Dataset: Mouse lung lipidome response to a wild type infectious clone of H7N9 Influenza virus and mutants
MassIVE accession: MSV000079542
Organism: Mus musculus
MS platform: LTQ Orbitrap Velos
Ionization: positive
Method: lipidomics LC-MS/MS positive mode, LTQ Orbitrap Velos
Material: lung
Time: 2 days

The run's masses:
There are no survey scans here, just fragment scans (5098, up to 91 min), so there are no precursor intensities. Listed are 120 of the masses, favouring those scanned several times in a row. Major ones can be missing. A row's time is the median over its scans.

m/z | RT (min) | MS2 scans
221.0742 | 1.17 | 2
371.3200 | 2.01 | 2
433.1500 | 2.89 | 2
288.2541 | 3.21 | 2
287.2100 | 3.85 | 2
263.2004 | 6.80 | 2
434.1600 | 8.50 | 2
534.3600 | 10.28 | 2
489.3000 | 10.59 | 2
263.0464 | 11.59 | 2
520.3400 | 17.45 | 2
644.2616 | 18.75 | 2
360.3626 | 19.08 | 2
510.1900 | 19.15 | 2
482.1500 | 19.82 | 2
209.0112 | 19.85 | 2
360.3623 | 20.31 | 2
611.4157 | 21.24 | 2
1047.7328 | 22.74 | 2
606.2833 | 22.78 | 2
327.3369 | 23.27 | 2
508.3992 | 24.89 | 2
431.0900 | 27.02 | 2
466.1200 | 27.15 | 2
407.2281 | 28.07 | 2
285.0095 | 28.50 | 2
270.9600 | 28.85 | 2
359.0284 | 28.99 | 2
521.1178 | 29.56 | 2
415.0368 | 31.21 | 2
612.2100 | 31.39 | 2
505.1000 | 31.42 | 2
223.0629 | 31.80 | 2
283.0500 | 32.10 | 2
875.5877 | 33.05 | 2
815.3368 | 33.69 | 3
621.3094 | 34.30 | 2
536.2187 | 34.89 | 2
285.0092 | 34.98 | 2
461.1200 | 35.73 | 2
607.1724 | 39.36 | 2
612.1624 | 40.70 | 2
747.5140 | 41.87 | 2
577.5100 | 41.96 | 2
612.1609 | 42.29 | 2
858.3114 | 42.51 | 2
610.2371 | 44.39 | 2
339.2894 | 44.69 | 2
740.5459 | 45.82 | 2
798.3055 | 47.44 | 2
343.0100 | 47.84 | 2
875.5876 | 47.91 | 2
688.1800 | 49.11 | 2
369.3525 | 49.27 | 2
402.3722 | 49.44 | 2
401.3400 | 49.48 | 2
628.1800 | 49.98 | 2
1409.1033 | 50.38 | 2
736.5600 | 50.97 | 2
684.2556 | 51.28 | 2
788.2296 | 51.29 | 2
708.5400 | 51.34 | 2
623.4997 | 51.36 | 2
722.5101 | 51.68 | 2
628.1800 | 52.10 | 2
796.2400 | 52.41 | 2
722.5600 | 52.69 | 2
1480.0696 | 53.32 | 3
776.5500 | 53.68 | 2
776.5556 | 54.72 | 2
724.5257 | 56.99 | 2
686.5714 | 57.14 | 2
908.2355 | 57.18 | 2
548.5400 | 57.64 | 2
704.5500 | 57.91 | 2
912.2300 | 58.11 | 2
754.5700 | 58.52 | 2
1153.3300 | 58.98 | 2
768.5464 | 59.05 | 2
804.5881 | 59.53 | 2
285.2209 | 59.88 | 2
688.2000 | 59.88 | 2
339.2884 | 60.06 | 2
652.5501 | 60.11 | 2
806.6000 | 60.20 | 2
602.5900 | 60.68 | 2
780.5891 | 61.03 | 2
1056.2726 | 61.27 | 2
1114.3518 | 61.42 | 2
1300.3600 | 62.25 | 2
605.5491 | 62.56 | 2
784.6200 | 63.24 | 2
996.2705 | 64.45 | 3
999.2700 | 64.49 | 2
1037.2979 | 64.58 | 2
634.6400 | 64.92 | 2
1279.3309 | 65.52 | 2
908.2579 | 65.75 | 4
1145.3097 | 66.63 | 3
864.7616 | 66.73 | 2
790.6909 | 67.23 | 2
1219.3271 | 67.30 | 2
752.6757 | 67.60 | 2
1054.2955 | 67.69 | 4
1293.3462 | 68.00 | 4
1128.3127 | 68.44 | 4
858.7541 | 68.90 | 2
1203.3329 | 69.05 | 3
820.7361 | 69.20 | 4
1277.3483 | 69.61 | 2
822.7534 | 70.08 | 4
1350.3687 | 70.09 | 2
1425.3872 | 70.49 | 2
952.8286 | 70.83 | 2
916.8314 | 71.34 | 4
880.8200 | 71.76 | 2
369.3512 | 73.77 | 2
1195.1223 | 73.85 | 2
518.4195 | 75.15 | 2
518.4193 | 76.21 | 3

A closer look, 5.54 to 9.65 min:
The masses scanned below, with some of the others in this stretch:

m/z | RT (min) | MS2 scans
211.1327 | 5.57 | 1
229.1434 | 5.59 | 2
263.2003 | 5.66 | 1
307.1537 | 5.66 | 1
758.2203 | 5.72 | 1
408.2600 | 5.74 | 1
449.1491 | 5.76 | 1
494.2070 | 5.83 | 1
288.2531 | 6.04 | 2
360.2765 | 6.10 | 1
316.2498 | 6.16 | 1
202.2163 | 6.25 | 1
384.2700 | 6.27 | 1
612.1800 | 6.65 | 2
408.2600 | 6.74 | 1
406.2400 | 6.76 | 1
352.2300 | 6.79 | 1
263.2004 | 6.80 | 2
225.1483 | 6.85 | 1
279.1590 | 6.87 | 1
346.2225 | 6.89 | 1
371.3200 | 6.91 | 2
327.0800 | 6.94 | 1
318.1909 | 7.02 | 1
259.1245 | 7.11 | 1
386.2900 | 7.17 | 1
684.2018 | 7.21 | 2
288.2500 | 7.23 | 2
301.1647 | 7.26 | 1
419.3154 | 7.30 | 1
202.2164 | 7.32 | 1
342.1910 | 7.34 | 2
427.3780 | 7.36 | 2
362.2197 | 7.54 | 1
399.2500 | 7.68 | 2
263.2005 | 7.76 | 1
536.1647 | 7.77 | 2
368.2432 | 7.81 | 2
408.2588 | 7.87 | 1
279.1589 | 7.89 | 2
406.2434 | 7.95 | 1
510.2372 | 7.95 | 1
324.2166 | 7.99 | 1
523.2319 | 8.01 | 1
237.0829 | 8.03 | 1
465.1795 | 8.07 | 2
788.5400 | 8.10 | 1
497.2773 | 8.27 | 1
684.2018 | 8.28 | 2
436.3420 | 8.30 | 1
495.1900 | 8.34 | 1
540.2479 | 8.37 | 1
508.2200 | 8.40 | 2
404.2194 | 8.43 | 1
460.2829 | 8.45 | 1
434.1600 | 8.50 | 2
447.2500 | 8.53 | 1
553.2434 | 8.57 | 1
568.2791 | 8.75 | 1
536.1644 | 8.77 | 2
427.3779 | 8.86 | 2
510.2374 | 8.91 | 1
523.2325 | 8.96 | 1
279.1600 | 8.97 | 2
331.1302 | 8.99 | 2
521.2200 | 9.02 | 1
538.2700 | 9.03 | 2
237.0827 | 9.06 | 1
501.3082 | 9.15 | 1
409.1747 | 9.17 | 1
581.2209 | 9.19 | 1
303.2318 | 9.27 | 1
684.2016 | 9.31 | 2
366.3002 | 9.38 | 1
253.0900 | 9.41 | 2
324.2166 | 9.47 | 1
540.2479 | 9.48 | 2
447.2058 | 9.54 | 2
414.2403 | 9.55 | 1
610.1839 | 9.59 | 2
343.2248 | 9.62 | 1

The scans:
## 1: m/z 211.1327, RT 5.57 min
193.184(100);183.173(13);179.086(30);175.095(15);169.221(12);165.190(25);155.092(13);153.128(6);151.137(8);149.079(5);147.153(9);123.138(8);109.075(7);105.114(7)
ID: Tentative composition C12H19O3+. A better scan would help confirm this. Much of the strong signal is not assigned to this ion.

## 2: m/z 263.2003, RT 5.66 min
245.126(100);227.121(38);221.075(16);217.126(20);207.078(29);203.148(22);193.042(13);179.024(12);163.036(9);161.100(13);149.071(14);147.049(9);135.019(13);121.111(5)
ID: The ion is C17H27O2+. A better scan would help confirm this. Much of the strong signal is not assigned to this ion.

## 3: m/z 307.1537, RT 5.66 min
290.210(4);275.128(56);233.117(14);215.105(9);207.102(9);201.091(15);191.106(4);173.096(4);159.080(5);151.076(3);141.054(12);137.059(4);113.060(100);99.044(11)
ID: Tentative composition C17H23O5+. Confidence 0.74.
Fragment ions: 99.044 = C5H7O2+; 113.060 = C6H9O2+; 141.054 = C7H9O3+; 159.080 = C11H11O+; 201.091 = C13H13O2+; 207.102 = C12H15O3+; 233.117 = C14H17O3+ (loss of C3H6O2); 275.128 = C16H19O4+ (loss of CH4O)

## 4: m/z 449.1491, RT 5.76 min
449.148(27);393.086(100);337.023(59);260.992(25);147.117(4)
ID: Tentative composition C19H31O8P2+. A better scan would help confirm this. Confidence 0.69.
Structure candidates for C19H30O8P2 [M+H]+, most likely first: CC(C)(C)c1ccc(OP2(=O)OCC3(COP(=O)(O)OC3)CO2)c(C(C)(C)C)c1: 0.32; not listed: 0.68
Fragment ions: 147.117 = C11H15+; 260.992 = C5H11O8P2+; 337.023 = C11H15O8P2+; 393.086 = C15H23O8P2+ (loss of C4H8); 449.148 = C19H31O8P2+ precursor

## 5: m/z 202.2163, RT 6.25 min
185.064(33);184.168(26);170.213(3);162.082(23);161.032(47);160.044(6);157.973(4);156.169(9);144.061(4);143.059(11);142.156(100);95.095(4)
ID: Tentative composition C12H28NO+. Much of the strong signal is not assigned to this ion.

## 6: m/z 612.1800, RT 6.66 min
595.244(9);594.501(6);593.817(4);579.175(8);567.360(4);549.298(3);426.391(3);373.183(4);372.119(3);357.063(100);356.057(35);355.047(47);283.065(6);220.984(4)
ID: Reads as siloxane background ion. A better scan would help confirm this. Confidence 0.93.

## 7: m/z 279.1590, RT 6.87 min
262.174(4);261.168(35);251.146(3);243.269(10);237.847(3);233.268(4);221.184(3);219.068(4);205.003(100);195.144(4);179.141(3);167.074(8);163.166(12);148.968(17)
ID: The ion is C16H23O4+. A better scan would help confirm this. Much of the strong signal is not assigned to this ion.

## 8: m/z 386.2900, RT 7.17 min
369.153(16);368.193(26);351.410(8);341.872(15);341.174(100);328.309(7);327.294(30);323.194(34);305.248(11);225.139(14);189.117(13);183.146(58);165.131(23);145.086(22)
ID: Tentative composition C21H40NO5+. A better scan would help confirm this. Much of the strong signal is not assigned to this ion.

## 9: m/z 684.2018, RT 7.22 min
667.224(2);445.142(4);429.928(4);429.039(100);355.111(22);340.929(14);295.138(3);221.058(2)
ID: Reads as siloxane background ion. A better scan would help confirm this. Confidence 0.93.

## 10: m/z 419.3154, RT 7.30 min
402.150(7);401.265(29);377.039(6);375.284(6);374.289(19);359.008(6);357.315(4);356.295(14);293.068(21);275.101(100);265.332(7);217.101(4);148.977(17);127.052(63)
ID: Tentative composition C26H43O4+. A better scan would help confirm this. Much of the strong signal is not assigned to this ion.

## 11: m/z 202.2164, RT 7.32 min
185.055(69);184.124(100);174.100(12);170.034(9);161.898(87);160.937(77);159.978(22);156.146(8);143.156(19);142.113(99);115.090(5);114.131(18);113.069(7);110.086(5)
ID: Tentative composition C12H28NO+. Much of the strong signal is not assigned to this ion.

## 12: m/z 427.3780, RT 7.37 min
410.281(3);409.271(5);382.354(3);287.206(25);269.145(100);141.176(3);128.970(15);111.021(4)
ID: The ion is C26H51O4+. A better scan would help confirm this. Much of the strong signal is not assigned to this ion.

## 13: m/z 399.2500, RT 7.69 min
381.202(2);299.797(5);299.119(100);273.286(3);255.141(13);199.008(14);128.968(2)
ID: The ion is C18H40O7P+. A better scan would help confirm this. Much of the strong signal is not assigned to this ion.

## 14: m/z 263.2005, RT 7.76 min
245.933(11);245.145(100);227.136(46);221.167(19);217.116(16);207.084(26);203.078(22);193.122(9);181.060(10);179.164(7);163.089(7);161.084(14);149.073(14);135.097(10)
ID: The ion is C17H27O2+. A better scan would help confirm this. Much of the strong signal is not assigned to this ion.

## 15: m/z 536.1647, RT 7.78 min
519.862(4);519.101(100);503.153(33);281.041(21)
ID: Reads as siloxane background ion. A better scan would help confirm this. Confidence 0.93.

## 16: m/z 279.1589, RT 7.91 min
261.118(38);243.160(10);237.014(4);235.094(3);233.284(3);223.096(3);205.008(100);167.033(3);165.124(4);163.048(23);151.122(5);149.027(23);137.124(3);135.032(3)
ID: The ion is C16H23O4+. A better scan would help confirm this. Much of the strong signal is not assigned to this ion.

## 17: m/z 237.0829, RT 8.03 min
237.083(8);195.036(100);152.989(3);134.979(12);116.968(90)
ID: Reads as inorganic or metal-containing ion. Confidence 0.93.

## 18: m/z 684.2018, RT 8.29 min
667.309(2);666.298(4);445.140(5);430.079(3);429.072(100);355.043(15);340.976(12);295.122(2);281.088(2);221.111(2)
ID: Reads as siloxane background ion. A better scan would help confirm this. Confidence 0.93.

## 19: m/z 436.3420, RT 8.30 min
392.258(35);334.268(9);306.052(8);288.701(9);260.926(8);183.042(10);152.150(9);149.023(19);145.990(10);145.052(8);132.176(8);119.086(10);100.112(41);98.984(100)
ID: Small ions: 119.086 C9H11+, 100.112 C6H14N+.

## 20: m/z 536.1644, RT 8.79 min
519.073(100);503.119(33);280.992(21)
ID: Reads as siloxane background ion. A better scan would help confirm this. Confidence 0.93.

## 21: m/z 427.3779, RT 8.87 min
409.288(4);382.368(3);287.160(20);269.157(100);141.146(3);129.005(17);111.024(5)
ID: The ion is C26H51O4+. A better scan would help confirm this. Much of the strong signal is not assigned to this ion.

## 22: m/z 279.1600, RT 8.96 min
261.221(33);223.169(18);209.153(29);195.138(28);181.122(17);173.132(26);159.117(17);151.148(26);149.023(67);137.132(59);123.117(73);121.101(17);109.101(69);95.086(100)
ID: Ion C16H23O4+, likely [M+H]+ of C16H22O4; structure open. Confidence 0.94. Likely class: Benzene and substituted derivatives.
Fragment ions: 95.086 = C7H11+; 109.101 = C8H13+; 121.101 = C9H13+; 123.117 = C9H15+; 137.132 = C10H17+; 149.023 = C8H5O3+; 151.148 = C11H19+; 159.117 = C12H15+; 173.132 = C13H17+; 181.122 = C11H17O2+ (loss of C5H6O2); 195.138 = C12H19O2+ (loss of C4H4O2); 209.153 = C13H21O2+ (loss of C3H2O2); 223.169 = C14H23O2+ (loss of C2O2)

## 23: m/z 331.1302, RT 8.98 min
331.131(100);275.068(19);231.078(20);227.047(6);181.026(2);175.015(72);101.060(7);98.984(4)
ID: Tentative composition C15H24O6P+. Confidence 0.50.
Structure candidates for C15H23O6P [M+H]+, most likely first: CCCCOP(=O)(OCC1(CO)COC1)Oc1ccccc1 (in silico): 0.15; not listed: 0.85
Fragment ions: 98.984 = H4O4P+; 101.060 = C5H9O2+; 175.015 = C6H8O4P+; 227.047 = C10H12O4P+; 231.078 = C10H16O4P+; 275.068 = C11H16O6P+ (loss of C4H8); 331.131 = C15H24O6P+ precursor

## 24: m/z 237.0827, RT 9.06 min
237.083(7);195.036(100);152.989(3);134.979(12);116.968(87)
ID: Reads as inorganic or metal-containing ion. Confidence 0.93.

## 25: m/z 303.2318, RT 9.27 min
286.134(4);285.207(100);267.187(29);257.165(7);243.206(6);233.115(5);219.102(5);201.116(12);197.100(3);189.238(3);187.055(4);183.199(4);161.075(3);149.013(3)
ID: The ion is C20H31O2+. A better scan would help confirm this. Much of the strong signal is not assigned to this ion.

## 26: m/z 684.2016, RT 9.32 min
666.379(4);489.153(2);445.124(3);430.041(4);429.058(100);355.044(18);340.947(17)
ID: Reads as siloxane background ion. A better scan would help confirm this. Confidence 0.93.

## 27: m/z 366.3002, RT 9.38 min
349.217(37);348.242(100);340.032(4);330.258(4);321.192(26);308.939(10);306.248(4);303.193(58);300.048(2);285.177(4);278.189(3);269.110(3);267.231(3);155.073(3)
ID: Tentative composition C22H40NO3+. Much of the strong signal is not assigned to this ion.

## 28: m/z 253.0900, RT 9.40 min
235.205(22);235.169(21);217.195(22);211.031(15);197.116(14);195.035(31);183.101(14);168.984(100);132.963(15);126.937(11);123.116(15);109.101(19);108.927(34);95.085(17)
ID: Small ions: 123.116 C9H15+, 109.101 C8H13+, 95.085 C7H11+.

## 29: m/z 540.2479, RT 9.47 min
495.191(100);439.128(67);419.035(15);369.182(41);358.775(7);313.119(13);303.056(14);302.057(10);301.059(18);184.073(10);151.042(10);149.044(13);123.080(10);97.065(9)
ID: Losses from the precursor: C2H7N to 495.191. Small ions: 97.065 C6H9O+.

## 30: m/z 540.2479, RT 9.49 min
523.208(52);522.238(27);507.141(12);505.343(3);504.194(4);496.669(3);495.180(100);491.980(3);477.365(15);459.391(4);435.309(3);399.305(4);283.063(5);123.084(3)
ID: Ranked ion formulas (unconfirmed): C32H34N3O5+ 0.29. Losses from the precursor: H2O to 522.238.

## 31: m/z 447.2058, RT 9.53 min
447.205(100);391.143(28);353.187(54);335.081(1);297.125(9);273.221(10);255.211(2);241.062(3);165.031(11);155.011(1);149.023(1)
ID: Ranked ion formulas (unconfirmed): C21H37O6P2+ 0.30. Losses from the precursor: C4H8 to 391.143.

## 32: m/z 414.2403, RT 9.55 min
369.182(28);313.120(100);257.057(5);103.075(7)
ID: Ranked ion formulas (unconfirmed): C21H37NO5P+ 0.21. Losses from the precursor: C2H7N to 369.182.

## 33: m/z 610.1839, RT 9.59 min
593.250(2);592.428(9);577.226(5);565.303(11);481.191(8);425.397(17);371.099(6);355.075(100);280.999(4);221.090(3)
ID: Reads as siloxane background ion. A better scan would help confirm this. Confidence 0.93.

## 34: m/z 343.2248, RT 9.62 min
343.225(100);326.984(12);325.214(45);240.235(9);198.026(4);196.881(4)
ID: Tentative composition C20H32NaO3+. Confidence 0.51.
Fragment ions: 325.214 = C20H30NaO2+ (loss of H2O); 343.225 = C20H32NaO3+ precursor

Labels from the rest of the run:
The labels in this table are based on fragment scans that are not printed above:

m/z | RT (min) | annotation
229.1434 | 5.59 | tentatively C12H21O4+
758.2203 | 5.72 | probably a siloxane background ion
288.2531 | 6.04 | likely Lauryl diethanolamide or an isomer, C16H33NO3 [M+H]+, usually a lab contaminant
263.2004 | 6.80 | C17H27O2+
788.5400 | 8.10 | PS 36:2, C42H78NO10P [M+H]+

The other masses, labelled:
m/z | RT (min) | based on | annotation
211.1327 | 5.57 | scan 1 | tentatively C12H19O3+ (the spectrum may be mixed)
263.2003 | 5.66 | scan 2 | probably C17H27O2+ (the spectrum may be mixed)
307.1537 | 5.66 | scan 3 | tentatively C17H23O5+
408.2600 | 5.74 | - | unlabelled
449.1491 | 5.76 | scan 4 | tentatively C19H31O8P2+
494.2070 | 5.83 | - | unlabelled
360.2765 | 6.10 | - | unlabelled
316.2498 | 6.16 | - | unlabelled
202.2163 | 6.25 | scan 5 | tentatively C12H28NO+ (the spectrum may be mixed)
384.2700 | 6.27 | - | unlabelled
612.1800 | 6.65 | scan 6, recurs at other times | probably a siloxane background ion (perhaps background, or a peak's tail)
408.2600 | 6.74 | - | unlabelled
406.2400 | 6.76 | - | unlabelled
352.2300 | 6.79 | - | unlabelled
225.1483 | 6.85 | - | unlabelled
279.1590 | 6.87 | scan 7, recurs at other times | probably C16H23O4+ (the spectrum may be mixed) (perhaps background, or a peak's tail)
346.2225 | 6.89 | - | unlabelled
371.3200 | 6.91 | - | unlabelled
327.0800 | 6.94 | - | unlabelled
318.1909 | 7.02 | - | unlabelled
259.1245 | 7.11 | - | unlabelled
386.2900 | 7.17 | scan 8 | tentatively C21H40NO5+ (the spectrum may be mixed)
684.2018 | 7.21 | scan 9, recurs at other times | probably a siloxane background ion (perhaps background, or a peak's tail)
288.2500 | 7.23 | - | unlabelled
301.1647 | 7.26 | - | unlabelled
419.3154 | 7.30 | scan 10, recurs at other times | tentatively C26H43O4+ (the spectrum may be mixed) (perhaps background, or a peak's tail)
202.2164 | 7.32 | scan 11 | tentatively C12H28NO+ (the spectrum may be mixed)
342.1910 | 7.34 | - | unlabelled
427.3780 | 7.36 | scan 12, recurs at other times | probably C26H51O4+ (the spectrum may be mixed) (perhaps background, or a peak's tail)
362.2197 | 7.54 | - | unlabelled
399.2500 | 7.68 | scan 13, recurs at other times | probably C18H40O7P+ (the spectrum may be mixed) (perhaps background, or a peak's tail)
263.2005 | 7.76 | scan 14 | probably C17H27O2+ (the spectrum may be mixed)
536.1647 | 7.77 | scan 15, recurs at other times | probably a siloxane background ion (perhaps background, or a peak's tail)
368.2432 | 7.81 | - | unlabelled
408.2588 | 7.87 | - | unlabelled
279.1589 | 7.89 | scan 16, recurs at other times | probably C16H23O4+ (the spectrum may be mixed) (perhaps background, or a peak's tail)
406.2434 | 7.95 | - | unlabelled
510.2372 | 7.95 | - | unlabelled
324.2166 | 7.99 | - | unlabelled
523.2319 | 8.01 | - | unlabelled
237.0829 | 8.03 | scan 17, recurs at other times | probably an inorganic or metal-containing ion (perhaps background, or a peak's tail)
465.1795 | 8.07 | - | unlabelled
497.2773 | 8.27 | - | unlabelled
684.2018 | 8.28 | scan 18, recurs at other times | probably a siloxane background ion (perhaps background, or a peak's tail)
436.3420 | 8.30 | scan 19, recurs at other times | unlabelled (perhaps background, or a peak's tail)
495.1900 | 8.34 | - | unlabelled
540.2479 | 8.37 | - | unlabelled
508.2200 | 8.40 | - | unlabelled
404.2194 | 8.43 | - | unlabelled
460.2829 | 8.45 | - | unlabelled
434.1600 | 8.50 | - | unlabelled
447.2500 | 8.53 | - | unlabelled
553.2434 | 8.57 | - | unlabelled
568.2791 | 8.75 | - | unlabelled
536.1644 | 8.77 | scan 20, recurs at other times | probably a siloxane background ion (perhaps background, or a peak's tail)
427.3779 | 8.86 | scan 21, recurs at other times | probably C26H51O4+ (the spectrum may be mixed) (perhaps background, or a peak's tail)
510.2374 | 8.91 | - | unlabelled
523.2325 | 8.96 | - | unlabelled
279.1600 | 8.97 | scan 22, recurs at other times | probably C16H22O4 [M+H]+ (perhaps background, or a peak's tail)
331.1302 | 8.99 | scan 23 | tentatively C15H24O6P+
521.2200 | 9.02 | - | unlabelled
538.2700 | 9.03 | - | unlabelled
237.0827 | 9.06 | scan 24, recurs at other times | probably an inorganic or metal-containing ion (perhaps background, or a peak's tail)
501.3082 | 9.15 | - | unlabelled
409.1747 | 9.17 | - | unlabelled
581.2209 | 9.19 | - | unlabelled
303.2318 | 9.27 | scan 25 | probably C20H31O2+ (the spectrum may be mixed)
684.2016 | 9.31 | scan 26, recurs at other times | probably a siloxane background ion (perhaps background, or a peak's tail)
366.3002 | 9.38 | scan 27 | tentatively C22H40NO3+ (the spectrum may be mixed)
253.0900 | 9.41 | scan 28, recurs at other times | unlabelled (perhaps background, or a peak's tail)
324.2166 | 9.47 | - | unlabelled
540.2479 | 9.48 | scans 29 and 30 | unlabelled
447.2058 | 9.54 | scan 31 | unlabelled
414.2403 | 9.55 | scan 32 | unlabelled
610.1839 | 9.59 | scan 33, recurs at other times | probably a siloxane background ion (perhaps background, or a peak's tail)
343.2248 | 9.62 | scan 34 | tentatively C20H32NaO3+